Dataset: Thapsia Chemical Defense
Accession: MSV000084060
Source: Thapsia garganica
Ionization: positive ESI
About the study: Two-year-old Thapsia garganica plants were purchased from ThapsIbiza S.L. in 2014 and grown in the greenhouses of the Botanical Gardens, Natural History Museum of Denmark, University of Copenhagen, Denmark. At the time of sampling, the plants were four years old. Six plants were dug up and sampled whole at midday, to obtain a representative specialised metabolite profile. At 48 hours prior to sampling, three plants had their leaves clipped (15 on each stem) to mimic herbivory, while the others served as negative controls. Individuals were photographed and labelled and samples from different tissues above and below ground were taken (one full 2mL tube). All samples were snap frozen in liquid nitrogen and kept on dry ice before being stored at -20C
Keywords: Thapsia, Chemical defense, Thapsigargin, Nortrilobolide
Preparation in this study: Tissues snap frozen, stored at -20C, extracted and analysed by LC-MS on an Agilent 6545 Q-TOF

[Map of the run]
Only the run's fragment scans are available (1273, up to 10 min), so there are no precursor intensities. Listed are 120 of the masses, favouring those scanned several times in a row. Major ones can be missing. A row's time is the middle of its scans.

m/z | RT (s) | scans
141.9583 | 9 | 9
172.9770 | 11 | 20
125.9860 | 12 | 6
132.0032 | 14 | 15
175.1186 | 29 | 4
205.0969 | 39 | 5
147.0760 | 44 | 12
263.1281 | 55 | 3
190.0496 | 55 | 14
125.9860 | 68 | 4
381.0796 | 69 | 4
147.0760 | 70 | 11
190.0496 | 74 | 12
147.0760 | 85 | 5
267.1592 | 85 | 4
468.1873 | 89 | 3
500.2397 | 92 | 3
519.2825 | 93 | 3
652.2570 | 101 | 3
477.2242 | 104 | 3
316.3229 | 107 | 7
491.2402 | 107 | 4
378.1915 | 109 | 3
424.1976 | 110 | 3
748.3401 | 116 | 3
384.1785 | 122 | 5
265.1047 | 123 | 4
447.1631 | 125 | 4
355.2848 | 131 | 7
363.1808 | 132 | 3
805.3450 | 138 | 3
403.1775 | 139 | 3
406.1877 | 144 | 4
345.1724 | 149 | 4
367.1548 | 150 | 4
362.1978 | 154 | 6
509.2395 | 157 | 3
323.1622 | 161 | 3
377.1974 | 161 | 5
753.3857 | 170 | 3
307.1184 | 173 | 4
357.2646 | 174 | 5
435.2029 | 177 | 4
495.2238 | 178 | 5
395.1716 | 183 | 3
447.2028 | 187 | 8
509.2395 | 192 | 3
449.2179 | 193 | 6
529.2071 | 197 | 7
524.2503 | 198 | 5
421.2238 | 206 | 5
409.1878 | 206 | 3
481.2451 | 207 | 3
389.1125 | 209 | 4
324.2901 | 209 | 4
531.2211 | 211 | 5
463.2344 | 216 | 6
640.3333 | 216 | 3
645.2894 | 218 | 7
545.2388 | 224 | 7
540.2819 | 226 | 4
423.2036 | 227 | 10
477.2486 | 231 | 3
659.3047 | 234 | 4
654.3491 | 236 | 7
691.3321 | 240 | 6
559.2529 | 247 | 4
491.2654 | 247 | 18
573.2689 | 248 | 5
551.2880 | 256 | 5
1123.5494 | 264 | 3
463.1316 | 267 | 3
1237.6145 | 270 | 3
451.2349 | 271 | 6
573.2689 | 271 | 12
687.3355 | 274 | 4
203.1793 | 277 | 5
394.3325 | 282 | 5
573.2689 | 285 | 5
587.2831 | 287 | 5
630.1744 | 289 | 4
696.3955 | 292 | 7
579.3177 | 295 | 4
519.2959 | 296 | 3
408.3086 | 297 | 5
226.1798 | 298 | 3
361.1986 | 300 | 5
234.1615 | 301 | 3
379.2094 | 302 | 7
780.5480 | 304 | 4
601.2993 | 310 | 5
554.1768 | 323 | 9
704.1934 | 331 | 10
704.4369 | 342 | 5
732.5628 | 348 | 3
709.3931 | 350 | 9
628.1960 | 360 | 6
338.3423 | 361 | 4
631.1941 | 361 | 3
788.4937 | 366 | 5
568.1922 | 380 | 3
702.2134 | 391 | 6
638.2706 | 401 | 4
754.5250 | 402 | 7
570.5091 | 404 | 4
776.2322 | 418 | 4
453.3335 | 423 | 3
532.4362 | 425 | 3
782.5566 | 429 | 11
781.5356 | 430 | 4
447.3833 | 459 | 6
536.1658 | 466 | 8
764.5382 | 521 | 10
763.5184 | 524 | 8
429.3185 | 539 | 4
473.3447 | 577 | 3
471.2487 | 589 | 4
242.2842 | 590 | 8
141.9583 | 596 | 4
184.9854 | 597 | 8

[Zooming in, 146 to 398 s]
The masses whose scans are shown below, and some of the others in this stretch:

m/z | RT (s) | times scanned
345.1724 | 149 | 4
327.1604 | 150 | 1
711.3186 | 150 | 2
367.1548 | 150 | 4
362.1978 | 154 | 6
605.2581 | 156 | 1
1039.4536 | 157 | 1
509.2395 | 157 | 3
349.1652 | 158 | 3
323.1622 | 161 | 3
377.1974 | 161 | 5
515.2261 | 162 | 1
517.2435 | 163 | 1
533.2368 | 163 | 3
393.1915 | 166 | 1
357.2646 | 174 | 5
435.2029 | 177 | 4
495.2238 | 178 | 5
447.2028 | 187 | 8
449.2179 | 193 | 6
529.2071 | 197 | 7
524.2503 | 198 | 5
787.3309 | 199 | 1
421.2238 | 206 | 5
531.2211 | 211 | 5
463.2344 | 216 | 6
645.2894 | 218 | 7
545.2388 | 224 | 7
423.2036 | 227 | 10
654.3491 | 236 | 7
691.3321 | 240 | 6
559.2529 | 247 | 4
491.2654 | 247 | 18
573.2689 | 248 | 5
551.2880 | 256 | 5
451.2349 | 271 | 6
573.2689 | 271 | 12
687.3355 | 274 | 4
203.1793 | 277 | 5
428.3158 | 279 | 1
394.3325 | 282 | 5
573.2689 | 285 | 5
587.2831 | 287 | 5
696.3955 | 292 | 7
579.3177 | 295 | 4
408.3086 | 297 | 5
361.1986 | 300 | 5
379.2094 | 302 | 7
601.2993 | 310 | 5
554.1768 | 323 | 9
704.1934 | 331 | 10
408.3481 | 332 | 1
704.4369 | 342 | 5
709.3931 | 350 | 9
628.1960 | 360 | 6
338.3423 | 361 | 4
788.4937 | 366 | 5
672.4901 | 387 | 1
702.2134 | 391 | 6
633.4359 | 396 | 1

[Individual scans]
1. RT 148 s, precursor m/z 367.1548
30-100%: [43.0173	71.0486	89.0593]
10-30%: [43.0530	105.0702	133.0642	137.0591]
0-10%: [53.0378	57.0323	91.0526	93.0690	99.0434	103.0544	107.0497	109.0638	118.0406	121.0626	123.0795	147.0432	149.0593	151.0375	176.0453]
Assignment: Tentative composition C22H23O5+. A better scan would help confirm this.

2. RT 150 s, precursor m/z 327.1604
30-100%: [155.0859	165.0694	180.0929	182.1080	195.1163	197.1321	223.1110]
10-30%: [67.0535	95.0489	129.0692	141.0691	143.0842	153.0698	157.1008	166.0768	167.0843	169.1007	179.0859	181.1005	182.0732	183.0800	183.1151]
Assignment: Tentative composition C20H23O4+. This ion alone may not settle the call.

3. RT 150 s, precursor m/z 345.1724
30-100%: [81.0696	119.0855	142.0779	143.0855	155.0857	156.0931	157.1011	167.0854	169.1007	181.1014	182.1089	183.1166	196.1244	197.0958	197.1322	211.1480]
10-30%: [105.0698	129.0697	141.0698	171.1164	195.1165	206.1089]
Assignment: Likely calcium adduct ion: CaC17H27N3O2+.

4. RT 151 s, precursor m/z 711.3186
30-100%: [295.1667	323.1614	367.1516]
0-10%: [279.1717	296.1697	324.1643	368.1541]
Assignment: Tentative composition C40H48NaO10+.

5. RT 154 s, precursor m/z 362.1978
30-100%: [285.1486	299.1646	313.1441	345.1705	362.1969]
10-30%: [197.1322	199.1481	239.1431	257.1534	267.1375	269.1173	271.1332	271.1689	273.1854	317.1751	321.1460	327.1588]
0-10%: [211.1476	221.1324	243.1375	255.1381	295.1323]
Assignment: Likely calcium adduct ion: CaC16H34O6+.

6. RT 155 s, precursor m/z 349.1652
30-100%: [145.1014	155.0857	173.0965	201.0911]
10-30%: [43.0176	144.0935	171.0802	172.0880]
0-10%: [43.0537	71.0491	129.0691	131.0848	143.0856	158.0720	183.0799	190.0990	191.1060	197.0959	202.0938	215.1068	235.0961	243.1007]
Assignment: Assigned ions: 201.0911 C13H13O2+, 173.0965 C12H13O+, 155.0857 C12H11+, 145.1014 C11H13+. Tentative composition C19H25O6+.

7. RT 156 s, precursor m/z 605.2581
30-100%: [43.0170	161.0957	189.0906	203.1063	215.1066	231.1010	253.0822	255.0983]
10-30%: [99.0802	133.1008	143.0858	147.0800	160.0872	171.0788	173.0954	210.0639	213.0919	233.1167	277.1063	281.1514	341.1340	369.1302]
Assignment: Tentative composition C31H41O12+. A better scan would help confirm this.

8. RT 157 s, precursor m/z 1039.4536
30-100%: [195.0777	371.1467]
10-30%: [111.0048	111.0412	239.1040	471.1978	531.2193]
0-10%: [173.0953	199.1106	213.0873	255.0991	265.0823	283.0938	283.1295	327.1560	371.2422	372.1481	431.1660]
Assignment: Fragments: 239.1040 C14H16NaO2+, 195.0777 C12H12NaO+, 111.0412 C4H8NaO2+, 111.0048 C3H4NaO3+. Tentative composition C52H72NaO20+.
Chance of each structure for C26H36O10 [2M+Na]+:
- 24% Nortrilobolide, CC=C(C)C(=O)OC1CC2C(=C1C)C1OC(=O)C(C)(O)C1(O)C(OC(=O)CCC)CC2(C)OC(C)=O
- 76% not listed

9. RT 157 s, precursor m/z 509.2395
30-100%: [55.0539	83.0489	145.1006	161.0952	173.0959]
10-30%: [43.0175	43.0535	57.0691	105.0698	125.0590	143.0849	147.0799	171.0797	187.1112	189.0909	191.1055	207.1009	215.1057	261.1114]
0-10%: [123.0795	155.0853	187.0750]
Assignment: Peaks explained: 173.0959 C12H13O+, 161.0952 C11H13O+, 145.1006 C11H13+, 83.0489 C5H7O+, 55.0539 C4H7+, 43.0175 C2H3O+. [M+H]+ of C26H36O10; best candidate, uncertain: Nortrilobolide, CC=C(C)C(=O)OC1CC2C(=C1C)C1OC(=O)C(C)(O)C1(O)C(OC(=O)CCC)CC2(C)OC(C)=O.
Chance of each structure for C26H36O10 [M+H]+:
- 60% Nortrilobolide, CC=C(C)C(=O)OC1CC2C(=C1C)C1OC(=O)C(C)(O)C1(O)C(OC(=O)CCC)CC2(C)OC(C)=O
- 40% not listed

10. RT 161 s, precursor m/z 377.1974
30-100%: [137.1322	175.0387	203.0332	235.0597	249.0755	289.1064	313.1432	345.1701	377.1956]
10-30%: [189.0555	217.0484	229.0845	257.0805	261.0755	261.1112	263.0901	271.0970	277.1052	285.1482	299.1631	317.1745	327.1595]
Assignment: Tentative composition C21H29O6+. A better scan would help confirm this.

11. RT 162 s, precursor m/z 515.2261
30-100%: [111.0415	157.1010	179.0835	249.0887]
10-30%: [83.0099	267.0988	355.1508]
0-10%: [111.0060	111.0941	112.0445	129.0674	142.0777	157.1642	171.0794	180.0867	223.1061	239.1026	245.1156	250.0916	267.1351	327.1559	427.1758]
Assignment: Tentative composition C26H36NaO9+. This ion alone may not settle the call.

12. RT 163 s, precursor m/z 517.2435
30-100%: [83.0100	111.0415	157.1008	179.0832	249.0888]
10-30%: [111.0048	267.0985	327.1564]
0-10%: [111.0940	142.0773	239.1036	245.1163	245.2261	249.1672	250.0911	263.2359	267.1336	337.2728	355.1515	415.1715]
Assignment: Tentative composition C26H38NaO9+. This ion alone may not settle the call.

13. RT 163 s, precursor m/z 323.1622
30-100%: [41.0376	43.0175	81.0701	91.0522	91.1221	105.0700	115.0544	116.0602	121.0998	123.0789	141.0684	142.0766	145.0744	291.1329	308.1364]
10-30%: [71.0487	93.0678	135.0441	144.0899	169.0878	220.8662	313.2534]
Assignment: Fragments: 105.0700 C8H9+, 43.0175 C2H3O+. Likely formula C19H24O3 ([M+Na]+, ion C19H24NaO3+).
Chance of each structure for C19H24O3 [M+Na]+:
- 42% Testolactone, CC12CCC3C(CCC4=CC(=O)C=CC43C)C1CCC(=O)O2
- 15% adrenosterone, CC12CC(=O)C3C(CCC4=CC(=O)CCC43C)C1CCC2=O
- 6% Prallethrin, C#CCC1=C(C)C(OC(=O)C2C(C=C(C)C)C2(C)C)CC1=O
- 37% not listed

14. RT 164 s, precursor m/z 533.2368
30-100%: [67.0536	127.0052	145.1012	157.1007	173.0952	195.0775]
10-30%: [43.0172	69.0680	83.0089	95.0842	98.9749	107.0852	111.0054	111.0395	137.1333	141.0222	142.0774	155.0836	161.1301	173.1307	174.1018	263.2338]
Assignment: Fragment formulas: 195.0775 C12H12NaO+, 173.0952 C12H13O+. Tentative composition C26H38NaO10+.

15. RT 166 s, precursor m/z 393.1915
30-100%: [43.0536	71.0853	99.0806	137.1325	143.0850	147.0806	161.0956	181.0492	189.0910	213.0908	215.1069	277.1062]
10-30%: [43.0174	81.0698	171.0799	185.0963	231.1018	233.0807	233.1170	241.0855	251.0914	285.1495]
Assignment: Fragments: 213.0908 C14H13O2+, 161.0956 C11H13O+, 137.1325 C10H17+. Likely formula C21H28O7 ([M+H]+, ion C21H29O7+).

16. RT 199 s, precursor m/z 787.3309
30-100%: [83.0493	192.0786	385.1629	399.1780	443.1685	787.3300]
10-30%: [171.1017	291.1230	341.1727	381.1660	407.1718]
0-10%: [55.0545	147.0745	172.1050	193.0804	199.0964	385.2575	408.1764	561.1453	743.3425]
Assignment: Fragments with one fitting formula: 171.1017 C9H15O3+, 83.0493 C5H7O+.

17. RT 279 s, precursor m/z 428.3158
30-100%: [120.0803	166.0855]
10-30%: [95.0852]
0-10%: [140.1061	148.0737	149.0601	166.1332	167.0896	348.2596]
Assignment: A weak lead: FA 18:2 amide of phenylalanine, C27H41NO3, [M+H]+.

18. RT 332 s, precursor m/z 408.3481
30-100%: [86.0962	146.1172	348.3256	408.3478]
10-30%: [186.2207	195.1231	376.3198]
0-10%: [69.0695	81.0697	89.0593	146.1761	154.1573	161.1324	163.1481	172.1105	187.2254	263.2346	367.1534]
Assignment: Fragment formulas: 348.3256 C23H42NO+, 186.2207 C12H28N+, 146.1172 C7H16NO2+, 86.0962 C5H12N+. Likely formula C25H45NO3 ([M+H]+, ion C25H46NO3+). Likely class: Carboxylic acids and derivatives.

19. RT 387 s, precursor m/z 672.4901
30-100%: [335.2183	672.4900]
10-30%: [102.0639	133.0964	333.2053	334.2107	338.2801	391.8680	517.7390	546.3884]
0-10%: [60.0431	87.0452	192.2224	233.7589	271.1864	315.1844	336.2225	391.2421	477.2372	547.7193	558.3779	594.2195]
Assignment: Tentative composition C39H68NaO7+. The selected precursor is its M+1 isotope peak.

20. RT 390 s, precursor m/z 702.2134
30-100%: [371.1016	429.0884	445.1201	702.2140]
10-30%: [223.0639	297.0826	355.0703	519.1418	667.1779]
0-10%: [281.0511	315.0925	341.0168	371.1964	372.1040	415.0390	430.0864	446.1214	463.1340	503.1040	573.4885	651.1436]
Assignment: Likely siloxane background ion. A better scan would help confirm this.

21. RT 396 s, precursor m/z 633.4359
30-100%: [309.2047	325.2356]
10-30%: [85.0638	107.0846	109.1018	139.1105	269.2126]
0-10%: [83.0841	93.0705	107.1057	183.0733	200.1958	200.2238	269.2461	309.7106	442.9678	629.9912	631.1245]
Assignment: Tentative composition C37H61O8+.

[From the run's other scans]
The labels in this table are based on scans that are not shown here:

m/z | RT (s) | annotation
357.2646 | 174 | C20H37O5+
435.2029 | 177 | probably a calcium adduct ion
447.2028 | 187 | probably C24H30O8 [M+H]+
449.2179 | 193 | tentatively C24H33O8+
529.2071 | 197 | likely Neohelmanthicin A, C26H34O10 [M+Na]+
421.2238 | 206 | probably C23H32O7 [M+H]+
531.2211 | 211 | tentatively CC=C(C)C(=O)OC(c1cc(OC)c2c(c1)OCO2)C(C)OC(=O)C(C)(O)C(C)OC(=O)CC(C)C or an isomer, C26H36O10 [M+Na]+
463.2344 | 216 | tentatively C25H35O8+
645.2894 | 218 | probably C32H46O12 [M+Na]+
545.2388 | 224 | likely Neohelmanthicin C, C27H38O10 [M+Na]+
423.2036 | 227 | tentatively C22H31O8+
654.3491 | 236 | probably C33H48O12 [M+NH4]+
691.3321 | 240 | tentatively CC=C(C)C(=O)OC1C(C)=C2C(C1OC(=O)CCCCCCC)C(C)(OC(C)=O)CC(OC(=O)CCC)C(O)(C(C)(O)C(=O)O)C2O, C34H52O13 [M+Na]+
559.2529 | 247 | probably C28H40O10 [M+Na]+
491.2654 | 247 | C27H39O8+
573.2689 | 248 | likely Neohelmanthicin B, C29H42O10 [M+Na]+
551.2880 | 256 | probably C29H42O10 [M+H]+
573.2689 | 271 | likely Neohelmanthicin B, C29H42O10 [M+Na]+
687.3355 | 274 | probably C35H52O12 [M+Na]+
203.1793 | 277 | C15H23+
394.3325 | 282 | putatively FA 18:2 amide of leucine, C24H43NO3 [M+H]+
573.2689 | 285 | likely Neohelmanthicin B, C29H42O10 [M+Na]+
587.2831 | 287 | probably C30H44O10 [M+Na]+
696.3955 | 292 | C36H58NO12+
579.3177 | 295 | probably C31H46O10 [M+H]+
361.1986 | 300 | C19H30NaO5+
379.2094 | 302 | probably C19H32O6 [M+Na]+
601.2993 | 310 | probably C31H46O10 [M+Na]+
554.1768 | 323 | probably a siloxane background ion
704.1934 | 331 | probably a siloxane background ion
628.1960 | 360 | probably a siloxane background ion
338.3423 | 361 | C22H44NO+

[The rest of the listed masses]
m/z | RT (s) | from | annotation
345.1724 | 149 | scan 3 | probably a calcium adduct ion
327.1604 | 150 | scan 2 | tentatively C20H23O4+
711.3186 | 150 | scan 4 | tentatively C40H48NaO10+
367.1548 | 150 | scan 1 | tentatively C22H23O5+
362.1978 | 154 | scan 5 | probably a calcium adduct ion
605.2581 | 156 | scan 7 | tentatively C31H41O12+
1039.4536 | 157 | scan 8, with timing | probably [2M+Na]+ of the molecule that gives 509.2395 (tentatively Nortrilobolide)
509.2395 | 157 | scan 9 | tentatively Nortrilobolide, C26H36O10 [M+H]+
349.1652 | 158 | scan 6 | tentatively C19H25O6+
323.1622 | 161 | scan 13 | probably C19H24O3 [M+Na]+
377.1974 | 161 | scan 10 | tentatively C21H29O6+
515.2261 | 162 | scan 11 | tentatively C26H36NaO9+
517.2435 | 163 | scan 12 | tentatively C26H38NaO9+
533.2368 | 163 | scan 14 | tentatively C26H38NaO10+
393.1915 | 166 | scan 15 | probably C21H28O7 [M+H]+
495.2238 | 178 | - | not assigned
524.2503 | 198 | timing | probably [M+NH4]+ of the molecule that gives 529.2071 (likely Neohelmanthicin A)
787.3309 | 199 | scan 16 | not assigned
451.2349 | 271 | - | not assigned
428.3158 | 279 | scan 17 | tentatively FA 18:2 amide of phenylalanine, C27H41NO3 [M+H]+
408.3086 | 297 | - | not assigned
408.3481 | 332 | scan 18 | probably C25H45NO3 [M+H]+
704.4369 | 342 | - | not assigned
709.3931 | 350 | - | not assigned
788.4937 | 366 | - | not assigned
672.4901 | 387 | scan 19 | perhaps an isotope peak of C39H68NaO7+
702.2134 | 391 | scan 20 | probably a siloxane background ion
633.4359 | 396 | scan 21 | tentatively C37H61O8+

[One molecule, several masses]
- At 157 s, 2 masses probably come from one molecule, tentatively Nortrilobolide (C26H36O10): 509.2395 [M+H]+ and 1039.4536 [2M+Na]+.
- At 197 s, 2 masses probably come from one molecule, likely Neohelmanthicin A (C26H34O10): 529.2071 [M+Na]+ and 524.2503 [M+NH4]+.